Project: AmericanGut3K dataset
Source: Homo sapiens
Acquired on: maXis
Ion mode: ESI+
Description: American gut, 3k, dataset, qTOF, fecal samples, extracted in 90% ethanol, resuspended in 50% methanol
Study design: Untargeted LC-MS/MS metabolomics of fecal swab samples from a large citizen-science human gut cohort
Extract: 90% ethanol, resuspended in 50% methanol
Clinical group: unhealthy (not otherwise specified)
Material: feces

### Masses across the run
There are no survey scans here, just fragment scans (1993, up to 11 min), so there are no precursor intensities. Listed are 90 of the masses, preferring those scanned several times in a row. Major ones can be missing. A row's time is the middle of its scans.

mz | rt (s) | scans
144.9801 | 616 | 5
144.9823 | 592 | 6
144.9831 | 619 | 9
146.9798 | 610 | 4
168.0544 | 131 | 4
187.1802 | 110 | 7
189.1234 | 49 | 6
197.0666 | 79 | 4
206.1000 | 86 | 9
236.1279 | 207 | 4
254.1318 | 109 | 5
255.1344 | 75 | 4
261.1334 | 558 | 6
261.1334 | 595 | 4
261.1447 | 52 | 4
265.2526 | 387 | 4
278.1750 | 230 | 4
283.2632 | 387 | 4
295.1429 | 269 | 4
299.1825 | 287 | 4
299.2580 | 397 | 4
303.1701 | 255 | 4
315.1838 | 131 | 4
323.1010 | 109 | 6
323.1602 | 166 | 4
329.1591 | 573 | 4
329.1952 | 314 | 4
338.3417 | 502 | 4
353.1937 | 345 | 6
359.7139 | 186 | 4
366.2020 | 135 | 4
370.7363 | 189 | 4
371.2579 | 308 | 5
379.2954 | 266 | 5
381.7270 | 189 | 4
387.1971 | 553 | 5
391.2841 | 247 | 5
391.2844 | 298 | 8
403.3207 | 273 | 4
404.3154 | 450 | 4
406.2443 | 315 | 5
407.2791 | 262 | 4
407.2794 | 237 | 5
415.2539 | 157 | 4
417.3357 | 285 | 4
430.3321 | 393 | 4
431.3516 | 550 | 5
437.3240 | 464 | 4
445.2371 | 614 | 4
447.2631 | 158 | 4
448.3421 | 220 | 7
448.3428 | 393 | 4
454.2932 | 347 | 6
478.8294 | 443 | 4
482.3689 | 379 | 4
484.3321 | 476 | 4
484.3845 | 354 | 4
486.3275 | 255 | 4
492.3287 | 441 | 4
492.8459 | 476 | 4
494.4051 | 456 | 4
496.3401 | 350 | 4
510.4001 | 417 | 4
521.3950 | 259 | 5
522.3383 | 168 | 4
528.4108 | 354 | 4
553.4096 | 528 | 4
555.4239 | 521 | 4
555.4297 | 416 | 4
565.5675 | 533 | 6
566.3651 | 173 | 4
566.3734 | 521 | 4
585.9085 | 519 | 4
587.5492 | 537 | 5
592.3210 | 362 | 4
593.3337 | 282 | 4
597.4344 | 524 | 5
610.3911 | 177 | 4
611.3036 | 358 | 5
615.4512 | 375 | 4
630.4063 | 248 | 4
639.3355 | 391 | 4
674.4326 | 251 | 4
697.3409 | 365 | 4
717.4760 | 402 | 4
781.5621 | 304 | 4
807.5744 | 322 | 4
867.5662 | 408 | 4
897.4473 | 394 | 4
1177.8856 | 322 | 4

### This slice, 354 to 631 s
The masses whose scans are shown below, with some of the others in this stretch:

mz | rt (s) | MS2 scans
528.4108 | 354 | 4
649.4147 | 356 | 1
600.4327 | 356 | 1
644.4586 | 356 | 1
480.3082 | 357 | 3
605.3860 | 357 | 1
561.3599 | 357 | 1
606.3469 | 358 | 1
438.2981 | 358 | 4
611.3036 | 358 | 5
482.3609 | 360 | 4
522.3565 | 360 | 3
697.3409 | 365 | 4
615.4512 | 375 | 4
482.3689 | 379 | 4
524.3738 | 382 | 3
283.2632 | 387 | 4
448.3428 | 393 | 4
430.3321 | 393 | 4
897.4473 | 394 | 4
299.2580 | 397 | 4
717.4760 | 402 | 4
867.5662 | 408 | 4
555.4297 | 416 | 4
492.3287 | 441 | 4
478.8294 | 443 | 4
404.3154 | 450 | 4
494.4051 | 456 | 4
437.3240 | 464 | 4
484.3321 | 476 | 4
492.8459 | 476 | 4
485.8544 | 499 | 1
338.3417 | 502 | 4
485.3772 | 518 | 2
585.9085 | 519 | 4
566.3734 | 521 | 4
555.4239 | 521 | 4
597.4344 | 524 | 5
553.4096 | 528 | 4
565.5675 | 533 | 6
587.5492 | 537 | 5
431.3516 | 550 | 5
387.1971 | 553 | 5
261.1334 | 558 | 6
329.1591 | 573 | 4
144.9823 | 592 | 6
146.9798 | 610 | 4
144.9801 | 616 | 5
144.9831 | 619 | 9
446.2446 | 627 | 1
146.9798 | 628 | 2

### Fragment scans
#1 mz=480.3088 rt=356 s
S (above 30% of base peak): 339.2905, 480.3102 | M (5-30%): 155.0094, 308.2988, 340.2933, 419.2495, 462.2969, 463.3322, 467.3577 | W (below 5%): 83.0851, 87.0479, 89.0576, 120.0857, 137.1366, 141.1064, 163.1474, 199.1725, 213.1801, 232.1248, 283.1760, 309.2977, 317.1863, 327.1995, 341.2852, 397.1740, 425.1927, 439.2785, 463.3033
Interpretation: LPE 18:1, C23H46NO7P, [M+H]+; lysophosphatidylethanolamine by its class-specific fragments.
Fragment ions: 155.0094: C3H8O5P+; 462.2969: C23H45NO6P+; 480.3102: C23H47NO7P+ precursor

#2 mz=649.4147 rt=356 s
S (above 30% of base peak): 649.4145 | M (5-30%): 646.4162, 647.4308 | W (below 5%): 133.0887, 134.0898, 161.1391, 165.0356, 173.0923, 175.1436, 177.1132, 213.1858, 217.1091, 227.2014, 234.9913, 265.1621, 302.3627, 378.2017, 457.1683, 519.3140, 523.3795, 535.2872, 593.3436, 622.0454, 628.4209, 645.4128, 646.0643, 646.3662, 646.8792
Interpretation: Ion formula probably C31H62NaO12+. This ion alone may not settle the call.

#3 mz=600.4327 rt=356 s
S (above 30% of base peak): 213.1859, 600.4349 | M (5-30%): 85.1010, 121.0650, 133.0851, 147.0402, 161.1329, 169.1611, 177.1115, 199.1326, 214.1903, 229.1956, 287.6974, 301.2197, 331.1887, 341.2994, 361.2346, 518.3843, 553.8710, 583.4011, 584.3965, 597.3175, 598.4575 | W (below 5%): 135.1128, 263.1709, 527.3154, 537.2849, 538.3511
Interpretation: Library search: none. No formula scored well. Low-mass fragments fit 161.1329 C12H17+, 121.0650 C8H9O+, 85.1010 C6H13+.

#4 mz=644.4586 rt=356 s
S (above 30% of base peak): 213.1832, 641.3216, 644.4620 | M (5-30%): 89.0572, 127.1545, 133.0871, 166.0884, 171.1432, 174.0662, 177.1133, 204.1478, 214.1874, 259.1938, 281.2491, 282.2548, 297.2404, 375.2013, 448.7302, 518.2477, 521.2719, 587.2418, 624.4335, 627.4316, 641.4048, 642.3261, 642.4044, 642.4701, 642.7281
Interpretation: The ion is C31H66NO12+. This scan alone may not settle the call.

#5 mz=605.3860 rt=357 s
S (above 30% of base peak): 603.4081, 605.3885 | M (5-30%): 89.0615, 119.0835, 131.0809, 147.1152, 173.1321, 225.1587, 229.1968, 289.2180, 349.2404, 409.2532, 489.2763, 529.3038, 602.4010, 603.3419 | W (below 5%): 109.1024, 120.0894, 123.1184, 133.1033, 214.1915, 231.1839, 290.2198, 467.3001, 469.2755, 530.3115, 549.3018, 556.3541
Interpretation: The ion is C29H58NaO11+. This ion alone may not settle the call.

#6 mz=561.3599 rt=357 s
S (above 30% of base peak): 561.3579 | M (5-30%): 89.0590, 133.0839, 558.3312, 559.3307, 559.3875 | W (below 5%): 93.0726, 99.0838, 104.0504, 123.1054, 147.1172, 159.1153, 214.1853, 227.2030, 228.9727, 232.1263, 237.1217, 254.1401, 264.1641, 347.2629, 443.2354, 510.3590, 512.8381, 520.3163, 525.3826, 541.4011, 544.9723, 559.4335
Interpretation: The ion is C27H54NaO10+. This ion alone may not settle the call.

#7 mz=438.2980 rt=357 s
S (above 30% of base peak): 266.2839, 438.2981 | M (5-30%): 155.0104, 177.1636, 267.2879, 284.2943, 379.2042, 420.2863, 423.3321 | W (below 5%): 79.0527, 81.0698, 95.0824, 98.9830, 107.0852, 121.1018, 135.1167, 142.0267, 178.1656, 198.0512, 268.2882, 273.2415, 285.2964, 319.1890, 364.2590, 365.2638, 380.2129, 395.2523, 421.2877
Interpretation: Tentatively the lipid LPE O-16:1 (C21H44NO6P, [M+H]+).
Fragment ions: 121.1018: C9H13+; 142.0267: C2H9NO4P+; 155.0104: C3H8O5P+; 177.1636: C13H21+; 266.2839: C18H36N+; 284.2943: C18H38NO+; 420.2863: C21H43NO5P+; 438.2981: C21H45NO6P+ precursor

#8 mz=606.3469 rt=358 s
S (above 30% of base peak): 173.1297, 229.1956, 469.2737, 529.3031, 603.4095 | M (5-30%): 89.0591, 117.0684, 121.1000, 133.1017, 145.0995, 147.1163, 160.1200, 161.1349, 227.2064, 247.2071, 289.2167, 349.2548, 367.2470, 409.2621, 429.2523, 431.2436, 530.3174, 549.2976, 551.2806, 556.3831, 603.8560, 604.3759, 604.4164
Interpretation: Ion formula probably C29H52NO12+. This scan alone may not settle the call.

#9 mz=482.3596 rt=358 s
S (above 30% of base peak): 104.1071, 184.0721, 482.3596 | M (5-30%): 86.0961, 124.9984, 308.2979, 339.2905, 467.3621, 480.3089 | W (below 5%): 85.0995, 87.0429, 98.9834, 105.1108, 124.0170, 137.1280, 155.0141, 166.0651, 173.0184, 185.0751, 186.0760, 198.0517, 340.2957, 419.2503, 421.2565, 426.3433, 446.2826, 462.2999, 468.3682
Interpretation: Probably LPC O-16:0, C24H52NO6P, as [M+H]+.

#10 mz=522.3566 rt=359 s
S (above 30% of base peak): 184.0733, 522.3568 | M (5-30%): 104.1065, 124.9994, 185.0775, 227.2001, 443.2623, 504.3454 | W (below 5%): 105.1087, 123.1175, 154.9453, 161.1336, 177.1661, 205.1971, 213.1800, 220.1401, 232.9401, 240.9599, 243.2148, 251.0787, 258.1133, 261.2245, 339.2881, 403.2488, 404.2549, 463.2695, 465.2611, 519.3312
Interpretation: [M+H]+ of LPC 18:1, C26H52NO7P (rule-based lipid annotation). Double-bond position and branching are not determined.
Fragment ions: 104.1065: C5H14NO+; 124.9994: C2H6O4P+; 184.0733: C5H15NO4P+; 227.2001: C14H27O2+; 339.2881: C21H39O3+; 504.3454: C26H51NO6P+; 522.3568: C26H53NO7P+ precursor

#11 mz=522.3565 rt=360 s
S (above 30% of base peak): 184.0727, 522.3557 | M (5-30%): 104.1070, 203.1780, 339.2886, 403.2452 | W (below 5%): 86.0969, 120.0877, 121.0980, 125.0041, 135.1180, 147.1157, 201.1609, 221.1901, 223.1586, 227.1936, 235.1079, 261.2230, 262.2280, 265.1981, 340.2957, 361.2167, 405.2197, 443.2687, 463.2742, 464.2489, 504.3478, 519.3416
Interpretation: [M+H]+ of LPC 18:1, C26H52NO7P (rule-based lipid annotation).
Fragment ions: 86.0969: C5H12N+; 104.1070: C5H14NO+; 184.0727: C5H15NO4P+; 339.2886: C21H39O3+; 522.3557: C26H53NO7P+ precursor

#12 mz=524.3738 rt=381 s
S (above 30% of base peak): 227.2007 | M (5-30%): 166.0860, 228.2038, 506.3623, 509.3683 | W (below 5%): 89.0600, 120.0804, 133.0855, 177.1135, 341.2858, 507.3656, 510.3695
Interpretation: Formula only (level 4): ion C33H50NO4+; adduct uncertain.
Fragment ions: 166.0860: C9H12NO2+; 227.2007: C14H27O2+; 506.3623: C33H48NO3+

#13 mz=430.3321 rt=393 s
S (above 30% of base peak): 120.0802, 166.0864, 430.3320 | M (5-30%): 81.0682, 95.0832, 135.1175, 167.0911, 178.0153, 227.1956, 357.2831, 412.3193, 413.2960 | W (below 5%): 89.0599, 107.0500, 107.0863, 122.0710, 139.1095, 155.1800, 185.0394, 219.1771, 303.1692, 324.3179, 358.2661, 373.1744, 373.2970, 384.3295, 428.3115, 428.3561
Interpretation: The ion is C27H44NO3+. This scan alone may not settle the call.
Fragment ions: 120.0802: C8H10N+; 135.1175: C10H15+; 166.0864: C9H12NO2+; 412.3193: C27H42NO2+; 430.3320: C27H44NO3+ precursor

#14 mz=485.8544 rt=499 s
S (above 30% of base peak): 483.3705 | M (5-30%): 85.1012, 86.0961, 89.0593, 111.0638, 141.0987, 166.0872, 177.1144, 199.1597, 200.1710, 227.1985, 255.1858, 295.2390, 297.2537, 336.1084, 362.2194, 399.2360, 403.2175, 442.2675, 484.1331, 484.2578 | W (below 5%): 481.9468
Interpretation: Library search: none. No formula scored well. Low-mass fragments fit 89.0593 C4H9O2+, 86.0961 C5H12N+, 85.1012 C6H13+.

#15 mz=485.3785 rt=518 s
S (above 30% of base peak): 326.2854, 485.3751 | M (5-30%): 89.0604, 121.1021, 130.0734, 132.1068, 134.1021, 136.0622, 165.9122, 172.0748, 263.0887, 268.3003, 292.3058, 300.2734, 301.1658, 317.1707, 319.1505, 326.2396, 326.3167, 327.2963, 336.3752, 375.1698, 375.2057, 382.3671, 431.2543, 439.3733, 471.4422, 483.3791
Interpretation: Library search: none. No formula scored well. Losses from the precursor: CH2O2 to 439.3733.

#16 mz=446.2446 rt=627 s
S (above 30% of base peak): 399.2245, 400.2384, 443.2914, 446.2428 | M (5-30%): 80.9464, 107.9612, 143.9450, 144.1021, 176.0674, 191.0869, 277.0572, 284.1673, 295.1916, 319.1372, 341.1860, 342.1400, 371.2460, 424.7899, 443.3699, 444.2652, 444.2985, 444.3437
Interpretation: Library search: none. No formula scored well. Losses from the precursor: CH2O2 to 400.2384. Low-mass fragments fit 144.1021 C7H14NO2+.

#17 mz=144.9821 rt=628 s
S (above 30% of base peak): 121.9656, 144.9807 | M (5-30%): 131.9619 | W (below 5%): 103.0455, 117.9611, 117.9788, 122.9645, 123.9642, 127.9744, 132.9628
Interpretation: Reads as inorganic or metal-containing ion.

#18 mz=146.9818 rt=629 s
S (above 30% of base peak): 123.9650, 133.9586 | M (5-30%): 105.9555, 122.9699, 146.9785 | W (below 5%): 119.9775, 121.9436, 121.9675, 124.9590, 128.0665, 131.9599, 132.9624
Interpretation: Reads as inorganic or metal-containing ion.

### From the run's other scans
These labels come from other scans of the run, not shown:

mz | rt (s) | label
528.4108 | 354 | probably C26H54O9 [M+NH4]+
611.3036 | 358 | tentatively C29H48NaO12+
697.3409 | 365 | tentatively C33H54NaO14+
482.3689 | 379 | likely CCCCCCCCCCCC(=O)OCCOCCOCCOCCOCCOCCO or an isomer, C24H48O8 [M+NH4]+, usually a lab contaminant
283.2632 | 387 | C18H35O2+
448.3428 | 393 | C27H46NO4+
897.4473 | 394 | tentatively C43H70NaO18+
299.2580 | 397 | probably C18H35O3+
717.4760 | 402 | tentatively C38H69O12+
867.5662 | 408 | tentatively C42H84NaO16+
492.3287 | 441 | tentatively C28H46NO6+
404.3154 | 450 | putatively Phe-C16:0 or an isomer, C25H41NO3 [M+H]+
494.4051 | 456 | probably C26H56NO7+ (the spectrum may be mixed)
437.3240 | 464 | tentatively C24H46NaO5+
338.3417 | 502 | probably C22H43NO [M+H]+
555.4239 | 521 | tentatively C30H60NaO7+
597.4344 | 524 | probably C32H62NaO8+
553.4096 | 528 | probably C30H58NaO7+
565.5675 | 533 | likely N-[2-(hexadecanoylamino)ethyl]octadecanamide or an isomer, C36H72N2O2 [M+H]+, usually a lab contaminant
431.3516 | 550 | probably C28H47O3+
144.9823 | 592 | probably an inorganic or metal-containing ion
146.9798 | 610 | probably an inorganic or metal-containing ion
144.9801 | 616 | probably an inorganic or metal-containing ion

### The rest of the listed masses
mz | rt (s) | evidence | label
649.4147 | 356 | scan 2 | tentatively C31H62NaO12+
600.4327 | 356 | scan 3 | unlabelled
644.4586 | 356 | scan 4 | probably C31H66NO12+
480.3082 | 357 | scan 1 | LPE 18:1, C23H46NO7P [M+H]+
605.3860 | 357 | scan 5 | probably C29H58NaO11+
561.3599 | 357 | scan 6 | probably C27H54NaO10+
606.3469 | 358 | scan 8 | tentatively C29H52NO12+
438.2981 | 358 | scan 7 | tentatively LPE O-16:1, C21H44NO6P [M+H]+
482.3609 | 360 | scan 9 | likely LPC O-16:0, C24H52NO6P [M+H]+
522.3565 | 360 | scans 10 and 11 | LPC 18:1, C26H52NO7P [M+H]+
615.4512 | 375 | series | probably an ethoxylated polymer, one of a series 44.026 Da apart in neutral mass
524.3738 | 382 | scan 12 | C33H50NO4+
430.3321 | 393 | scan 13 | probably C27H44NO3+
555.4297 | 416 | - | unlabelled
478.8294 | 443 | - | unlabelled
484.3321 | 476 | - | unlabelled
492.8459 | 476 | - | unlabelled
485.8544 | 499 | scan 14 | unlabelled
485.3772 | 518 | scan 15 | unlabelled
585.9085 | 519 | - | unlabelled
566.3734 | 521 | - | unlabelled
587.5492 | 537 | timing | probably [M+Na]+ of the molecule that gives 565.5675 (likely N-[2-(hexadecanoylamino)ethyl]octadecanamide or an isomer), usually a lab contaminant
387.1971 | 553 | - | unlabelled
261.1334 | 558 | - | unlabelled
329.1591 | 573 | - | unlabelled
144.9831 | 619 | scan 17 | probably an inorganic or metal-containing ion
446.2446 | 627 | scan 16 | unlabelled
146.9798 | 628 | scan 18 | probably an inorganic or metal-containing ion

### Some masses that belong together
- At 533 s, 2 masses probably come from one molecule, likely N-[2-(hexadecanoylamino)ethyl]octadecanamide or an isomer (C36H72N2O2), usually a lab contaminant: 565.5675 [M+H]+ and 587.5492 [M+Na]+.